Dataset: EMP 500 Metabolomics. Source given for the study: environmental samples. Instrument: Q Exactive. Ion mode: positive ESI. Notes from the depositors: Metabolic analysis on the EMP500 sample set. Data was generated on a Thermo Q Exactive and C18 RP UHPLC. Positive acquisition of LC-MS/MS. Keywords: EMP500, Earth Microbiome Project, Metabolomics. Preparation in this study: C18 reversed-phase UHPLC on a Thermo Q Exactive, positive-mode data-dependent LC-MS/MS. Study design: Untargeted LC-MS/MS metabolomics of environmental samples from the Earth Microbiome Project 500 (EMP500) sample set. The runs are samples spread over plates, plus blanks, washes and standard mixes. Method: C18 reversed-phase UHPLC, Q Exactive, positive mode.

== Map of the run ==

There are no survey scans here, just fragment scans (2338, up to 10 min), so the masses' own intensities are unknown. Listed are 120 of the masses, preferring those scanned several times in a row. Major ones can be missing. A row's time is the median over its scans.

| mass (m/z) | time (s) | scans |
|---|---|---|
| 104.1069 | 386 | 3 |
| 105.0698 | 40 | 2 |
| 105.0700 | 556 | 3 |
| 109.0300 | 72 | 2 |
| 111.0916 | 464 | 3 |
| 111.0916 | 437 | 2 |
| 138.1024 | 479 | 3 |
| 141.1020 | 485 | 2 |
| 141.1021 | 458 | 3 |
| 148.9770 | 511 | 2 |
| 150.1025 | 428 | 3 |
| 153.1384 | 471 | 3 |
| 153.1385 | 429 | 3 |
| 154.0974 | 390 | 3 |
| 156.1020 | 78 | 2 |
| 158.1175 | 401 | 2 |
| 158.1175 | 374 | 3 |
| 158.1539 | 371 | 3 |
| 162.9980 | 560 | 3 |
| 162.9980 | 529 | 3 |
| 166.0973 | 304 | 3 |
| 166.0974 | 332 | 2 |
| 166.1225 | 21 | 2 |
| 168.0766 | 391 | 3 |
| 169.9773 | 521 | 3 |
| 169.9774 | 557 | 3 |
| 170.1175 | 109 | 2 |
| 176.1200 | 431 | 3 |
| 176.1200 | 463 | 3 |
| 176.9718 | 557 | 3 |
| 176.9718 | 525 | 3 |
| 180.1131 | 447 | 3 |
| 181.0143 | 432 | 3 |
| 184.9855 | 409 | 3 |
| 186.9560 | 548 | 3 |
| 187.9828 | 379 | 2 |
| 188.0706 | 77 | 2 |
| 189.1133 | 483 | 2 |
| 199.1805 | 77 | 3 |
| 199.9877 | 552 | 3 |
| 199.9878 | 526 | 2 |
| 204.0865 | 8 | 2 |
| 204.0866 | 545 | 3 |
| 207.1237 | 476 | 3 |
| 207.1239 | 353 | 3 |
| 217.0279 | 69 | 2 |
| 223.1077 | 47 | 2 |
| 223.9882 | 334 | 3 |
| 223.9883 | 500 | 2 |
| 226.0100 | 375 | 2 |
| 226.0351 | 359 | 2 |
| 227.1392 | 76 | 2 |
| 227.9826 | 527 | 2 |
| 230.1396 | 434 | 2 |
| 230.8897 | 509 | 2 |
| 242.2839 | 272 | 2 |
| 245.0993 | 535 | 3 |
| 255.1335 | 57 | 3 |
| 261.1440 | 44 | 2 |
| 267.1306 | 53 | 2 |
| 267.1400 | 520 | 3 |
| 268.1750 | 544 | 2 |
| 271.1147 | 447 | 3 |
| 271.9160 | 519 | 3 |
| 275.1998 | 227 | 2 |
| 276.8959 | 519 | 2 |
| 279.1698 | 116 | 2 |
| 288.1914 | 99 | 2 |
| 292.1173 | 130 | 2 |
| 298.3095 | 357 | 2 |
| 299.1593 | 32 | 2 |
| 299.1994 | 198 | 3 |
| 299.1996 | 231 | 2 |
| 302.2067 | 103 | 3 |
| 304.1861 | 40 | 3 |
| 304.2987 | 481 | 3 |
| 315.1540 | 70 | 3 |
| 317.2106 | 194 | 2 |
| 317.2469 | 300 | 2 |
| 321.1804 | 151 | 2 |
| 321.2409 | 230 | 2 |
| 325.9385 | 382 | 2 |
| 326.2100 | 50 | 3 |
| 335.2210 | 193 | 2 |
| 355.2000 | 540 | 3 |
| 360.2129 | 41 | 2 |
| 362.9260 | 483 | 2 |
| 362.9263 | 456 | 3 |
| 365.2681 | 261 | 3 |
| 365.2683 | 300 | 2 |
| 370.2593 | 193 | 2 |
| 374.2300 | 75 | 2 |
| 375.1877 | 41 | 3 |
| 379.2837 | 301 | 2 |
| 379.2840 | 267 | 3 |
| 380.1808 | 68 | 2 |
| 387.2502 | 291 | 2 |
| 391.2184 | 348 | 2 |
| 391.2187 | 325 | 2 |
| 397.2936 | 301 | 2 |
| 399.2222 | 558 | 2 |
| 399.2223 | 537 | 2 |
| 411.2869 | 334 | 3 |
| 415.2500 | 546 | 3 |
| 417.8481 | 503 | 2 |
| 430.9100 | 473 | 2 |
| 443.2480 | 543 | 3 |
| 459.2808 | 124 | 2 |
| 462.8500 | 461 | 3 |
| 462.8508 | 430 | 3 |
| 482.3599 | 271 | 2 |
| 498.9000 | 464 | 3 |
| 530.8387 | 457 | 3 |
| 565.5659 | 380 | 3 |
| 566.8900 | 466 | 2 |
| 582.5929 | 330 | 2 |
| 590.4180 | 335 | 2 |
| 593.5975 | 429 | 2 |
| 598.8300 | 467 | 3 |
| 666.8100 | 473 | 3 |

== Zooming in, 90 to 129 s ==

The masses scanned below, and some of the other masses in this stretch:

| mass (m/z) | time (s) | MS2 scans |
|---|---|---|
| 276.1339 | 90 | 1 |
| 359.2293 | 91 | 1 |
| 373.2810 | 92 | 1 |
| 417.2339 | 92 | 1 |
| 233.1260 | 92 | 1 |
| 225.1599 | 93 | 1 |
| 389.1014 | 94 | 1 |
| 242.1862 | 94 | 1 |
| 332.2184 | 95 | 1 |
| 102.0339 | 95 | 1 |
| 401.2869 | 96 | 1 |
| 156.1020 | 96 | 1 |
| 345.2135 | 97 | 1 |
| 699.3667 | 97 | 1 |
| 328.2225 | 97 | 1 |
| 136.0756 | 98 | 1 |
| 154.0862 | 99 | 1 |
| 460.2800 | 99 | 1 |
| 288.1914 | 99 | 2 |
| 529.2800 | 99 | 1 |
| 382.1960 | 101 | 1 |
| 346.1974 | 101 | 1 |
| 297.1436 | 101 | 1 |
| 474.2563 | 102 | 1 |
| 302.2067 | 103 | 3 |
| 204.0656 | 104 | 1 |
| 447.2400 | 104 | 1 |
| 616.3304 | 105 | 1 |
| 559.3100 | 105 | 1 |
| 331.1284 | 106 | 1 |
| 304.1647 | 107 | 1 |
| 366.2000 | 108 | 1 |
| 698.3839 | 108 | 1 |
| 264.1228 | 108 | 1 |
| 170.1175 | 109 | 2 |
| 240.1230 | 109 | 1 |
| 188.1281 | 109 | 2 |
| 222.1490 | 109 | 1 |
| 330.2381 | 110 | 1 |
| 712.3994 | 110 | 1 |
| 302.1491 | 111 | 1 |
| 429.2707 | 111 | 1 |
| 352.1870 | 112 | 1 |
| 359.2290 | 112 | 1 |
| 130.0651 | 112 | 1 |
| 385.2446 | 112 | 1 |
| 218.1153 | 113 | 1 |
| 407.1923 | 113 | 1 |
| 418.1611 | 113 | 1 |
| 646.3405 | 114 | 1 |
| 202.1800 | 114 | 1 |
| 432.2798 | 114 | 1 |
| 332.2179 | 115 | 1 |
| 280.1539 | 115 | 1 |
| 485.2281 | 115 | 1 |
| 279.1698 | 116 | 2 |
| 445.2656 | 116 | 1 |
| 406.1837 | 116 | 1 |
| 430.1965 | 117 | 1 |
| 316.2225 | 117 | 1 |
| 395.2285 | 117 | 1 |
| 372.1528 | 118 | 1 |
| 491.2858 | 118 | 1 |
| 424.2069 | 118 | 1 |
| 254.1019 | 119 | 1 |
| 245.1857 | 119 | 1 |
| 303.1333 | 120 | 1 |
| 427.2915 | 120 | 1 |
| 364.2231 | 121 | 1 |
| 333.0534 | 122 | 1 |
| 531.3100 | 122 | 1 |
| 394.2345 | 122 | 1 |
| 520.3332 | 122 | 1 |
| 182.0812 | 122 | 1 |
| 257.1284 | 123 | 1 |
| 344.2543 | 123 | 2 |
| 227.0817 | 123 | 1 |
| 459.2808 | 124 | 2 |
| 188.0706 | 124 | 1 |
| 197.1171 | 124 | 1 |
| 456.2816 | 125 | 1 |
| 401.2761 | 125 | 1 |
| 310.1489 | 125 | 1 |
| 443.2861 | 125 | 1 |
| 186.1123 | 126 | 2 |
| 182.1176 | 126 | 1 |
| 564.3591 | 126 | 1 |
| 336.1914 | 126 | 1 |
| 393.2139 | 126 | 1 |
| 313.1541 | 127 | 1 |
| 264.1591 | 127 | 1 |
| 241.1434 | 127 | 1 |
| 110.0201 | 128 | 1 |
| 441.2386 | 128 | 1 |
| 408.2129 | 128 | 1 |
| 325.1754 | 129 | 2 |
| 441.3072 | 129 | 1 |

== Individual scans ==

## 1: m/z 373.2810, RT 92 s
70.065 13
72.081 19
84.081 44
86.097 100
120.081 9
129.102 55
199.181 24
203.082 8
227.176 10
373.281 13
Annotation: [M+H]+ of C18H36N4O4; a weak lead is Leu-Lys-Leu, CC(C)CC(N)C(=O)NC(CCCCN)C(=O)NC(CC(C)C)C(=O)O or something close to it.
Peaks: 70.065: C4H8N+ | 72.081: C4H10N+ | 84.081: C5H10N+ | 86.097: C5H12N+ | 120.081: C8H10N+ | 129.102: C6H13N2O+ | 199.181: C11H23N2O+ | 203.082: C11H11N2O2+ | 227.176: C12H23N2O2+ | 373.281: precursor

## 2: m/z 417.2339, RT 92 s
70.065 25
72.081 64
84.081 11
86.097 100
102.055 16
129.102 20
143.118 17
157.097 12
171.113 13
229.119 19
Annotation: Likely formula C18H32N4O7 ([M+H]+, ion C18H33N4O7+).
Peaks: 70.065: C4H8N+ | 72.081: C4H10N+ | 84.081: C5H10N+ | 86.097: C5H12N+ | 102.055: C4H8NO2+ | 129.102: C6H13N2O+ | 143.118: C7H15N2O+ | 157.097: C7H13N2O2+ | 171.113: C8H15N2O2+ | 229.119: C10H17N2O4+

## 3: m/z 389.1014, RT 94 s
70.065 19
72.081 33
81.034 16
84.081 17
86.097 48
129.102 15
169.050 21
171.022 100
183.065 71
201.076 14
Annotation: Small ions: 129.102 C6H13N2O+, 86.097 C5H12N+, 84.081 C5H10N+, 81.034 C5H5O+, 72.081 C4H10N+, 70.065 C4H8N+. Tentative formulas, best first: C15H21N2O8S+ 0.44.

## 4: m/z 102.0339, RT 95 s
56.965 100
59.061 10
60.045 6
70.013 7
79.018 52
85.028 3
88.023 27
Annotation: No annotation.

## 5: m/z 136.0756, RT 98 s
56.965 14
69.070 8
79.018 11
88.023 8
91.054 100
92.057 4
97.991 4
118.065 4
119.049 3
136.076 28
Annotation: The ion is C8H10NO+. Possibly formed in the source.
Peaks: 69.070: C5H9+ | 79.018: C5H3O+ | 91.054: C7H7+ | 136.076: precursor

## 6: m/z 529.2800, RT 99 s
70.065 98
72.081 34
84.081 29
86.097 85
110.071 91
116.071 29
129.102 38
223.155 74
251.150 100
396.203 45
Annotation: Small ions: 129.102 C6H13N2O+, 116.071 C5H10NO2+, 110.071 C5H8N3+, 86.097 C5H12N+, 84.081 C5H10N+, 72.081 C4H10N+, 70.065 C4H8N+. Tentative formulas, best first: C23H41N6O6S+ 0.09.

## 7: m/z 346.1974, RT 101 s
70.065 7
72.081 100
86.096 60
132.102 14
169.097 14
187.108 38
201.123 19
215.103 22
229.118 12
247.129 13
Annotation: Likely formula C15H27N3O6 ([M+H]+, ion C15H28N3O6+). Class: Polypeptides.
Peaks: 70.065: C4H8N+ | 72.081: C4H10N+ | 86.096: C5H12N+ | 132.102: C6H14NO2+ | 169.097: C8H13N2O2+ | 187.108: C8H15N2O3+ | 201.123: C9H17N2O3+ | 215.103: C9H15N2O4+ | 229.118: C10H17N2O4+ | 247.129: C10H19N2O5+
Chance of each structure for C15H27N3O6 [M+H]+: Val-Asp-Ile, CCC(C)C(NC(=O)C(CC(=O)O)NC(=O)C(N)C(C)C)C(=O)O: 9% | Val-Asp-Leu, CC(C)CC(NC(=O)C(CC(=O)O)NC(=O)C(N)C(C)C)C(=O)O: 7% | other: 84%

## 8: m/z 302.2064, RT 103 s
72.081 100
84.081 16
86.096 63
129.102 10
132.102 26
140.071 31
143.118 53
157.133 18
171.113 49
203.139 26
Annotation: Likely formula C14H27N3O4 ([M+H]+, ion C14H28N3O4+).
Peaks: 72.081: C4H10N+ | 84.081: C5H10N+ | 86.096: C5H12N+ | 129.102: C6H13N2O+ | 132.102: C6H14NO2+ | 140.071: C7H10NO2+ | 143.118: C7H15N2O+ | 157.133: C8H17N2O+ | 171.113: C8H15N2O2+ | 203.139: C9H19N2O3+
Chance of each structure for C14H27N3O4 [M+H]+: Ala-Ile-Val, CCC(C)C(NC(=O)C(C)N)C(=O)NC(C(=O)O)C(C)C: 8% | Ala-Val-Ile, CCC(C)C(NC(=O)C(NC(=O)C(C)N)C(C)C)C(=O)O: 7% | other: 85%

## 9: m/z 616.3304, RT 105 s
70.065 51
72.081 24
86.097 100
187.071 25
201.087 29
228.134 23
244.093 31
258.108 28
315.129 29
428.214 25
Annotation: Small ions: 86.097 C5H12N+, 72.081 C4H10N+, 70.065 C4H8N+.

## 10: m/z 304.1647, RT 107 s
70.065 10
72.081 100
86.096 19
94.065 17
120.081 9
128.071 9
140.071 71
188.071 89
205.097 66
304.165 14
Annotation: C16H21N3O3, [M+H]+: Val-trp or an isomer (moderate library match). CC(C)C(N)C(=O)NC(Cc1c[nH]c2ccccc12)C(=O)O.
Peaks: 70.065: C4H8N+ | 72.081: C4H10N+ | 86.096: C5H12N+ | 120.081: C8H10N+ | 188.071: C11H10NO2+ | 205.097: C11H13N2O2+ | 304.165: precursor

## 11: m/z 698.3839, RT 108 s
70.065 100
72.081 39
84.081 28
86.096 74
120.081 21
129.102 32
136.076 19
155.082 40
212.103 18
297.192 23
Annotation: Small ions: 155.082 C7H11N2O2+, 136.076 C8H10NO+, 129.102 C6H13N2O+, 120.081 C8H10N+, 86.096 C5H12N+, 84.081 C5H10N+, 72.081 C4H10N+, 70.065 C4H8N+. Tentative formulas, best first: C34H56N3O12+ 0.16. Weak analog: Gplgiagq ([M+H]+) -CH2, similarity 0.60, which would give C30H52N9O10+.

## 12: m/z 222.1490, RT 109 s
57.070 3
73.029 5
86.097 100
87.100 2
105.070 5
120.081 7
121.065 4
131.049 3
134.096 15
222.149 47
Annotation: The ion is C13H20NO2+. A better scan would help confirm this.
Peaks: 73.029: C3H5O2+ | 86.097: C5H12N+ | 105.070: C8H9+ | 120.081: C8H10N+ | 121.065: C8H9O+ | 134.096: C9H12N+ | 222.149: precursor

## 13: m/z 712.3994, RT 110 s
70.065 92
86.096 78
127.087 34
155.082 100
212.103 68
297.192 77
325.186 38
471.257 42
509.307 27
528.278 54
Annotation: [M+H]+ of C31H53N9O10; probably Gplgiagq, CCC(C)C(NC(=O)CNC(=O)C(CC(C)C)NC(=O)C1CCCN1C(=O)CN)C(=O)NC(C)C(=O)NCC(=O)NC(CCC(N)=O)C(=O)O or a near isomer. Class: Polypeptides.
Peaks: 70.065: C4H8N+ | 86.096: C5H12N+ | 127.087: C6H11N2O+ | 155.082: C7H11N2O2+ | 212.103: C9H14N3O3+

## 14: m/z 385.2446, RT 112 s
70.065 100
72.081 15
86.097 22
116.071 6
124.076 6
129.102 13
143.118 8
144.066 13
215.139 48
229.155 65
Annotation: Likely formula C18H32N4O5 ([M+H]+, ion C18H33N4O5+). Class: Polypeptides.
Peaks: 70.065: C4H8N+ | 72.081: C4H10N+ | 86.097: C5H12N+ | 116.071: C5H10NO2+ | 124.076: C7H10NO+ | 129.102: C6H13N2O+ | 143.118: C7H15N2O+ | 144.066: C6H10NO3+ | 215.139: C10H19N2O3+ | 229.155: C11H21N2O3+
Chance of each structure for C18H32N4O5 [M+H]+: CC(C)CC(NC(=O)C1CCCN1C(=O)CNC(=O)C(N)C(C)C)C(=O)O (in silico): 4% | CCC(C)C(NC(=O)C1CCCN1C(=O)CNC(=O)C(N)C(C)C)C(=O)O (in silico): 4% | CCC(C)C(NC(=O)C1CCCN1C(=O)C(NC(=O)CN)C(C)C)C(=O)O (in silico): 3% | other: 89%

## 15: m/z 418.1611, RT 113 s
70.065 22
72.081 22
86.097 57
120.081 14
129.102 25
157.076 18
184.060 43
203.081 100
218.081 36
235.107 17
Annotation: Small ions: 157.076 C10H9N2+, 129.102 C6H13N2O+, 120.081 C8H10N+, 86.097 C5H12N+, 72.081 C4H10N+, 70.065 C4H8N+. Tentative formulas, best first: C20H24N3O7+ 0.20.

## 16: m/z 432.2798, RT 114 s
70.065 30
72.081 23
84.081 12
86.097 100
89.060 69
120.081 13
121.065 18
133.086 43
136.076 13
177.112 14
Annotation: The ion is C18H42NO10+. Class: Organooxygen compounds.
Peaks: 89.060: C4H9O2+ | 121.065: C8H9O+ | 133.086: C6H13O3+ | 177.112: C8H17O4+

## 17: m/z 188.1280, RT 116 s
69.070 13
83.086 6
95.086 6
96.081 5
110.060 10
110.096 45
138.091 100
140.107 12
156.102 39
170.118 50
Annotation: Likely formula C9H17NO3 ([M+H]+, ion C9H18NO3+).
Peaks: 69.070: C5H9+ | 83.086: C6H11+ | 95.086: C7H11+ | 96.081: C6H10N+ | 110.060: C6H8NO+ | 110.096: C7H12N+ | 138.091: C8H12NO+ | 140.107: C8H14NO+ | 156.102: C8H14NO2+ | 170.118: C9H16NO2+

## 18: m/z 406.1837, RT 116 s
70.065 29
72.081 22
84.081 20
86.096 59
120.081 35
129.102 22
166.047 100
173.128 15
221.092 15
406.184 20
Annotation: Small ions: 120.081 C8H10N+, 86.096 C5H12N+, 84.081 C5H10N+, 72.081 C4H10N+, 70.065 C4H8N+.

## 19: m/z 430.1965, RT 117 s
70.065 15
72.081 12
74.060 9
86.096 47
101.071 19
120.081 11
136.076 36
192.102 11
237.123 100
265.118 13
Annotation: [M+H]+ of C22H27N3O6; probably Thr-Tyr-Phe, CC(O)C(N)C(=O)NC(Cc1ccc(O)cc1)C(=O)NC(Cc1ccccc1)C(=O)O or a near isomer.
Peaks: 70.065: C4H8N+ | 72.081: C4H10N+ | 74.060: C3H8NO+ | 86.096: C5H12N+ | 101.071: C4H9N2O+ | 120.081: C8H10N+ | 136.076: C8H10NO+ | 192.102: C11H14NO2+ | 237.123: C12H17N2O3+ | 265.118: C13H17N2O4+

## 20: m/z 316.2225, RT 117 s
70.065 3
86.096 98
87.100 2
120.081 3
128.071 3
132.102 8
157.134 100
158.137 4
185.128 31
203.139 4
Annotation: Likely formula C15H29N3O4 ([M+H]+, ion C15H30N3O4+).
Peaks: 86.096: C5H12N+ | 132.102: C6H14NO2+ | 157.134: C8H17N2O+ | 185.128: C9H17N2O2+
Chance of each structure for C15H29N3O4 [M+H]+: Ala-Ile-Ile, CCC(C)C(NC(=O)C(NC(=O)C(C)N)C(C)CC)C(=O)O: 8% | Ala-Ile-Leu, CCC(C)C(NC(=O)C(C)N)C(=O)NC(CC(C)C)C(=O)O: 6% | Ala-Leu-Ile, CCC(C)C(NC(=O)C(CC(C)C)NC(=O)C(C)N)C(=O)O: 5% | Ala-Leu-Leu, CC(C)CC(NC(=O)C(CC(C)C)NC(=O)C(C)N)C(=O)O: 3% | other: 78%

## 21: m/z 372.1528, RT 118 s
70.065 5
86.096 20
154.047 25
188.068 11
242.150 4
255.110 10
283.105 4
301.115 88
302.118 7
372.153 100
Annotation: Best ion formula, uncertain: C17H23N3NaO5+. This ion alone may not settle the call.
Peaks: 70.065: C4H8N+ | 86.096: C5H12N+ | 154.047: C5H9NNaO3+ | 188.068: C9H11NNaO2+ | 242.150: C11H20N3O3+ | 255.110: C13H16N2NaO2+ | 283.105: C14H16N2NaO3+ | 301.115: C14H18N2NaO4+ | 372.153: precursor

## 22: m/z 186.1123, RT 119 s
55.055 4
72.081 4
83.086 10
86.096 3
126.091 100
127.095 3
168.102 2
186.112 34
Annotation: The ion is C9H16NO3+.
Peaks: 55.055: C4H7+ | 83.086: C6H11+ | 126.091: C7H12NO+ | 186.112: precursor

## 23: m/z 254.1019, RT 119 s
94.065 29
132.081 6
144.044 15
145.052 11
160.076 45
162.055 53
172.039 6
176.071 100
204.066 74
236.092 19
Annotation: Likely formula C12H15NO5 ([M+H]+, ion C12H16NO5+).
Peaks: 94.065: C6H8N+ | 132.081: C9H10N+ | 144.044: C9H6NO+ | 145.052: C9H7NO+• | 160.076: C10H10NO+ | 162.055: C9H8NO2+ | 172.039: C10H6NO2+ | 176.071: C10H10NO2+ | 204.066: C11H10NO3+ | 236.092: C12H14NO4+
Chance of each structure for C12H15NO5 [M+H]+: dimethyl 2-anilino-2-hydroxybutanedioate, COC(=O)CC(O)(Nc1ccccc1)C(=O)OC: 30% | COC(=O)C(C(=O)OC)C(O)Nc1ccccc1 (in silico): 6% | other: 64%

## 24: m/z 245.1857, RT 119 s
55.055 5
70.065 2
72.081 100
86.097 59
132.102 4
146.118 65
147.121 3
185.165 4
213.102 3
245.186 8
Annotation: Likely formula C12H24N2O3 ([M+H]+, ion C12H25N2O3+).
Peaks: 55.055: C4H7+ | 72.081: C4H10N+ | 86.097: C5H12N+ | 132.102: C6H14NO2+ | 146.118: C7H16NO2+ | 245.186: precursor

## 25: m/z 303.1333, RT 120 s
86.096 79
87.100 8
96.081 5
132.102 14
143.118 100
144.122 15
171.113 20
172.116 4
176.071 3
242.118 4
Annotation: Likely formula C16H18N2O4 ([M+H]+, ion C16H19N2O4+).

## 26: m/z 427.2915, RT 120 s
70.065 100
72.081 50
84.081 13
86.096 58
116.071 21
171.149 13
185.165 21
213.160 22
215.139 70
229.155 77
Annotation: Likely formula C21H38N4O5 ([M+H]+, ion C21H39N4O5+). Class: Polypeptides.
Peaks: 70.065: C4H8N+ | 72.081: C4H10N+ | 84.081: C5H10N+ | 86.096: C5H12N+ | 116.071: C5H10NO2+ | 171.149: C9H19N2O+ | 185.165: C10H21N2O+ | 213.160: C11H21N2O2+ | 215.139: C10H19N2O3+ | 229.155: C11H21N2O3+

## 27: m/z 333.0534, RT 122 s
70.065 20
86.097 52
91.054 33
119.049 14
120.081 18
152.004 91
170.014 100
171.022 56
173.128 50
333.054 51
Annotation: Tentative formulas, best first: C15H13N2O5S+ 0.85. The first would be C15H12N2O5S as [M+H]+. If C15H13N2O5S+: peaks explained: 119.049 C8H7O+, 91.054 C7H7+.

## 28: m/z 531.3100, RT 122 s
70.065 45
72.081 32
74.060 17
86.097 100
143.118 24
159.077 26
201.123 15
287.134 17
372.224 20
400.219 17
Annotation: Best ion formula, uncertain: C23H43N6O8+. This spectrum alone may not be enough to confirm it.
Peaks: 70.065: C4H8N+ | 72.081: C4H10N+ | 74.060: C3H8NO+ | 86.097: C5H12N+ | 143.118: C7H15N2O+ | 159.077: C6H11N2O3+ | 201.123: C9H17N2O3+ | 287.134: C11H19N4O5+ | 372.224: C16H30N5O5+ | 400.219: C17H30N5O6+

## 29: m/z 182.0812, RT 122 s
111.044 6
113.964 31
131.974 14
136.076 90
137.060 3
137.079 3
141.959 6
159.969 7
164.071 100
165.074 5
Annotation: Likely formula C9H11NO3 ([M+H]+, ion C9H12NO3+).
Peaks: 111.044: C6H7O2+ | 136.076: C8H10NO+ | 164.071: C9H10NO2+

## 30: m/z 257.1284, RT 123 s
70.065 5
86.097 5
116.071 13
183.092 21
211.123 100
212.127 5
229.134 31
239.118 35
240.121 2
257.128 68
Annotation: The ion is C15H17N2O2+.
Peaks: 70.065: C4H8N+ | 86.097: C5H12N+ | 116.071: C5H10NO2+ | 183.092: C12H11N2+ | 211.123: C14H15N2+ | 229.134: C14H17N2O+ | 239.118: C15H15N2O+ | 257.128: precursor

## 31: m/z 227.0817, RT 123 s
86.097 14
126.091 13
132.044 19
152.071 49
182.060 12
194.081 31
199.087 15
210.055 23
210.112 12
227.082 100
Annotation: Best ion formula, uncertain: C13H11N2O2+. A better scan would help confirm this.

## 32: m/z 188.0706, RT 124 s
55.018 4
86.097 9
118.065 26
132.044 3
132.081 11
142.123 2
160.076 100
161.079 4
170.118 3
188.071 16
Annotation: The ion is C11H10NO2+.
Peaks: 118.065: C8H8N+ | 132.081: C9H10N+ | 160.076: C10H10NO+ | 188.071: precursor

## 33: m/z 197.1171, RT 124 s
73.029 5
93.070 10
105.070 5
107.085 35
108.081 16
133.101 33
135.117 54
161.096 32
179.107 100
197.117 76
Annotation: [M+H]+, C11H16O3, CC1(C)CC(O)CC2(C)OC(=O)C=C12, Loliolide [level 2].
Peaks: 93.070: C7H9+ | 105.070: C8H9+ | 107.085: C8H11+ | 133.101: C10H13+ | 135.117: C10H15+ | 161.096: C11H13O+ | 179.107: C11H15O2+ | 197.117: precursor

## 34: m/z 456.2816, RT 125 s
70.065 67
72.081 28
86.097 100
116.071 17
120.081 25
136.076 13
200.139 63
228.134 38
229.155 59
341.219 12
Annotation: Likely formula C21H37N5O6 ([M+H]+, ion C21H38N5O6+). Class: Polypeptides.
Peaks: 70.065: C4H8N+ | 72.081: C4H10N+ | 86.097: C5H12N+ | 116.071: C5H10NO2+ | 120.081: C8H10N+ | 136.076: C8H10NO+ | 200.139: C9H18N3O2+ | 228.134: C10H18N3O3+ | 229.155: C11H21N2O3+ | 341.219: C16H29N4O4+

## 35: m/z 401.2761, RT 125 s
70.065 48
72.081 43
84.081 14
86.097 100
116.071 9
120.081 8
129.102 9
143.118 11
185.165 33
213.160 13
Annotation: Likely formula C19H36N4O5 ([M+H]+, ion C19H37N4O5+). Class: Polypeptides.
Peaks: 70.065: C4H8N+ | 72.081: C4H10N+ | 84.081: C5H10N+ | 86.097: C5H12N+ | 116.071: C5H10NO2+ | 120.081: C8H10N+ | 129.102: C6H13N2O+ | 143.118: C7H15N2O+ | 185.165: C10H21N2O+ | 213.160: C11H21N2O2+

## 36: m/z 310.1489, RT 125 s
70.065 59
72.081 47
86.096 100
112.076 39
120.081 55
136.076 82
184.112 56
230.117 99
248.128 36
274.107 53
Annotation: Small ions: 136.076 C8H10NO+, 120.081 C8H10N+, 112.076 C6H10NO+, 86.096 C5H12N+, 72.081 C4H10N+, 70.065 C4H8N+.

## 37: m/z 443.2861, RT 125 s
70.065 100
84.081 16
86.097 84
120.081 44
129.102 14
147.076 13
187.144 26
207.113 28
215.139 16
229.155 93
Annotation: Likely formula C21H38N4O6 ([M+H]+, ion C21H39N4O6+).
Peaks: 70.065: C4H8N+ | 84.081: C5H10N+ | 86.097: C5H12N+ | 120.081: C8H10N+ | 129.102: C6H13N2O+ | 147.076: C5H11N2O3+ | 187.144: C9H19N2O2+ | 207.113: C11H15N2O2+ | 215.139: C10H19N2O3+ | 229.155: C11H21N2O3+

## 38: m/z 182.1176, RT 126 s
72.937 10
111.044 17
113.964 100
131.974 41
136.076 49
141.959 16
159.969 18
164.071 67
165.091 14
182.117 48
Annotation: Best ion formula, uncertain: C10H16NO2+. A better scan would help confirm this. Some main peaks are unassigned, so the spectrum may be mixed.

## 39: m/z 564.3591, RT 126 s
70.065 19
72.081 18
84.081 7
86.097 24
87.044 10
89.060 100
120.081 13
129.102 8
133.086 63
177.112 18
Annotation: The ion is C24H54NO13+. Class: Organooxygen compounds.
Peaks: 87.044: C4H7O2+ | 89.060: C4H9O2+ | 133.086: C6H13O3+ | 177.112: C8H17O4+

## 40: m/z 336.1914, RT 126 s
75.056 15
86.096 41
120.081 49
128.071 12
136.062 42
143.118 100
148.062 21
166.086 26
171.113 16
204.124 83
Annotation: Likely formula C17H25N3O4 ([M+H]+, ion C17H26N3O4+).
Peaks: 75.056: C2H7N2O+ | 86.096: C5H12N+ | 120.081: C8H10N+ | 128.071: C6H10NO2+ | 143.118: C7H15N2O+ | 166.086: C9H12NO2+ | 171.113: C8H15N2O2+
Chance of each structure for C17H25N3O4 [M+H]+: Gly-Leu-Phe, CC(C)CC(NC(=O)CN)C(=O)NC(Cc1ccccc1)C(=O)O: 8% | Gly-Phe-Leu, CC(C)CC(NC(=O)C(Cc1ccccc1)NC(=O)CN)C(=O)O: 4% | other: 88%

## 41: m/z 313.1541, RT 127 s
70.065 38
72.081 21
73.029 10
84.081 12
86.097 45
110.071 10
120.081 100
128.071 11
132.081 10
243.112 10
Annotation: [M+H]+ of C18H20N2O3; probably Phe-Phe, NC(Cc1ccccc1)C(=O)NC(Cc1ccccc1)C(=O)O or a near isomer. Class: Carboxylic acids and derivatives.
Peaks: 70.065: C4H8N+ | 72.081: C4H10N+ | 73.029: C3H5O2+ | 84.081: C5H10N+ | 86.097: C5H12N+ | 120.081: C8H10N+ | 128.071: C6H10NO2+ | 132.081: C9H10N+ | 243.112: C14H15N2O2+

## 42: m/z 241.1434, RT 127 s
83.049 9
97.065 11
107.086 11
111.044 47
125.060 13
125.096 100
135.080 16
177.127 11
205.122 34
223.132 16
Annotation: Likely formula C13H20O4 ([M+H]+, ion C13H21O4+).
Peaks: 83.049: C5H7O+ | 97.065: C6H9O+ | 107.086: C8H11+ | 111.044: C6H7O2+ | 125.060: C7H9O2+ | 125.096: C8H13O+ | 135.080: C9H11O+ | 177.127: C12H17O+ | 205.122: C13H17O2+ | 223.132: C13H19O3+

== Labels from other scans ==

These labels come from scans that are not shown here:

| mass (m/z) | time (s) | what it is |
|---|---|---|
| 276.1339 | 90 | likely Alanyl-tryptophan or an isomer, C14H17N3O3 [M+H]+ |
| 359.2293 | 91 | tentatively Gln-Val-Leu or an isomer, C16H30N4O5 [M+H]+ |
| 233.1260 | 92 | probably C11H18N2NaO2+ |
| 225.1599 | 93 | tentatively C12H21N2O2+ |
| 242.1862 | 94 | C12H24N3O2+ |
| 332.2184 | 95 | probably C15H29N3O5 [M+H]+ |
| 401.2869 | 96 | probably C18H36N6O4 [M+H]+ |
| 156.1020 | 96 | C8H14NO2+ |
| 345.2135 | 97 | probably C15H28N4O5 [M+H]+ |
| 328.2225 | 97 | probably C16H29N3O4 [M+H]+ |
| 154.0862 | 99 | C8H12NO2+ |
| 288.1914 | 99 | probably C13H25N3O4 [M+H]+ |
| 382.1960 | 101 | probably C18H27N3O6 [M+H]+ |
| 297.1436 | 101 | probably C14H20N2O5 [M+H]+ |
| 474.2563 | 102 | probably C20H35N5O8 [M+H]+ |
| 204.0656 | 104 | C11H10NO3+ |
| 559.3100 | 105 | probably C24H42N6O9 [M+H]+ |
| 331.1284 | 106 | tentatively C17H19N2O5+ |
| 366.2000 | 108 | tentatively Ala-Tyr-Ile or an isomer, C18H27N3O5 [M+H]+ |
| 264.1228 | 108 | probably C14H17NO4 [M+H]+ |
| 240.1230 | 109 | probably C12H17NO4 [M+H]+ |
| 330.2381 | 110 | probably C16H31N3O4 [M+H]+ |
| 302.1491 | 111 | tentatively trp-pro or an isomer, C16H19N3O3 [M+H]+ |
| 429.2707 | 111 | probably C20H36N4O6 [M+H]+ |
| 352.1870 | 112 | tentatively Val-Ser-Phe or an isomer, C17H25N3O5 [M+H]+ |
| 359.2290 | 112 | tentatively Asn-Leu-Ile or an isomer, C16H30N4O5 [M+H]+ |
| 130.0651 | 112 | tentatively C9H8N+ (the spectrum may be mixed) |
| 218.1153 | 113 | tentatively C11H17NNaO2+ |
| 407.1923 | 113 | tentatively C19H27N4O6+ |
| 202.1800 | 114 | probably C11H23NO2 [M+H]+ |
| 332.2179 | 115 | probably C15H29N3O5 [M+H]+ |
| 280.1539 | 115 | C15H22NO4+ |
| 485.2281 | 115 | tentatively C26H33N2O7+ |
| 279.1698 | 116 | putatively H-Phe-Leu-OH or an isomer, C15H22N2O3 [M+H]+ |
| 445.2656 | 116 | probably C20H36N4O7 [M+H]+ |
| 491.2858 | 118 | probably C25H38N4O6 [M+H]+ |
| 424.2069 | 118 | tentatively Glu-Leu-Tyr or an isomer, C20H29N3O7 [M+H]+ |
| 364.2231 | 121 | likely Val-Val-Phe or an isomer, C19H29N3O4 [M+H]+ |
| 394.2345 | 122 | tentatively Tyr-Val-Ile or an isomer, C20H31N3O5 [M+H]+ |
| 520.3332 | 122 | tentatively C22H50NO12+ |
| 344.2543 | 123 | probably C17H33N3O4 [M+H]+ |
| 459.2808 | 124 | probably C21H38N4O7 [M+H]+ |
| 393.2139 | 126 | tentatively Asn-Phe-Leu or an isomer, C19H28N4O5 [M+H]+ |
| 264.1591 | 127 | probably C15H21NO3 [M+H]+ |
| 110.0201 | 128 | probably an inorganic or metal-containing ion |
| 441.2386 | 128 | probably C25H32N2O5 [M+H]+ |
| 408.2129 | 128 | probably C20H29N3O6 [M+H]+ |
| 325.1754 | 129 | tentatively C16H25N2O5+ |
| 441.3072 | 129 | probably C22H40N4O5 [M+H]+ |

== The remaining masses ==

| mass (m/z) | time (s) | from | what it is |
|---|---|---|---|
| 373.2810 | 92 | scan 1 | tentatively Leu-Lys-Leu or an isomer, C18H36N4O4 [M+H]+ |
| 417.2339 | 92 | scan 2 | probably C18H32N4O7 [M+H]+ |
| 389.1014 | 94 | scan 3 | unknown |
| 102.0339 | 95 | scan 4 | unknown |
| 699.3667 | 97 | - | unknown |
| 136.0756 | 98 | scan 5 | C8H10NO+ |
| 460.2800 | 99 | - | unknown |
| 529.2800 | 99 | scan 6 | unknown |
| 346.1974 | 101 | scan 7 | probably C15H27N3O6 [M+H]+ |
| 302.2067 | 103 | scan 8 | probably C14H27N3O4 [M+H]+ |
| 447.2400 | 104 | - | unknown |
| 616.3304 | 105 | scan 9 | unknown |
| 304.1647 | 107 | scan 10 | tentatively Val-trp or an isomer, C16H21N3O3 [M+H]+ |
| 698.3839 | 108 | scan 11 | unknown |
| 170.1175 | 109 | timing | probably [M+H-H2O]+ of the molecule that gives 188.1281 (C9H17NO3) |
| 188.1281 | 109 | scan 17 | probably C9H17NO3 [M+H]+ |
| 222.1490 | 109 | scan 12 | probably C13H20NO2+ |
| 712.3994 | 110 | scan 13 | likely Gplgiagq or an isomer, C31H53N9O10 [M+H]+ |
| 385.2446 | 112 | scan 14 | probably C18H32N4O5 [M+H]+ |
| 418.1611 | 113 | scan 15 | unknown |
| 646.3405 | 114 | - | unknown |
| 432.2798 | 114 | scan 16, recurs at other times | C18H42NO10+ (perhaps background, or a peak's tail) |
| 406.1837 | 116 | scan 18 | unknown |
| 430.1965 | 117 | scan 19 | likely Thr-Tyr-Phe or an isomer, C22H27N3O6 [M+H]+ |
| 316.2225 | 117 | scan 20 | probably C15H29N3O4 [M+H]+ |
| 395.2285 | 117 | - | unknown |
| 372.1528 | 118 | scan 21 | tentatively C17H23N3NaO5+ |
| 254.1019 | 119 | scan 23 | probably C12H15NO5 [M+H]+ |
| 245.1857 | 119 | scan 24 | probably C12H24N2O3 [M+H]+ |
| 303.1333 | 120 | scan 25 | probably C16H18N2O4 [M+H]+ |
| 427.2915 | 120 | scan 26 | probably C21H38N4O5 [M+H]+ |
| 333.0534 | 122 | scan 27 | unknown |
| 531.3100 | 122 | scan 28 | tentatively C23H43N6O8+ |
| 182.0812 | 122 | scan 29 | probably C9H11NO3 [M+H]+ |
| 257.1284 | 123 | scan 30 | C15H17N2O2+ |
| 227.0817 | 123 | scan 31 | tentatively C13H11N2O2+ |
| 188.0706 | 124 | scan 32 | C11H10NO2+ |
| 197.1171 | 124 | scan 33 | putatively Loliolide, C11H16O3 [M+H]+ |
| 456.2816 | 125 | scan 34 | probably C21H37N5O6 [M+H]+ |
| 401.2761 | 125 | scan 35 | probably C19H36N4O5 [M+H]+ |
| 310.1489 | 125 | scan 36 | unknown |
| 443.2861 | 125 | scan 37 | probably C21H38N4O6 [M+H]+ |
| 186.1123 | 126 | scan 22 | C9H16NO3+ |
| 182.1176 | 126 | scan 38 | tentatively C10H16NO2+ (the spectrum may be mixed) |
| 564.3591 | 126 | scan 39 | C24H54NO13+ |
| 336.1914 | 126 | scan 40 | probably C17H25N3O4 [M+H]+ |
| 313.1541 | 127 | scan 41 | likely Phe-Phe or an isomer, C18H20N2O3 [M+H]+ |
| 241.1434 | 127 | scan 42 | probably C13H20O4 [M+H]+ |

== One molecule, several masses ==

- At 109 s, 2 masses probably come from one molecule, C9H17NO3: 188.1281 [M+H]+ and 170.1175 [M+H-H2O]+.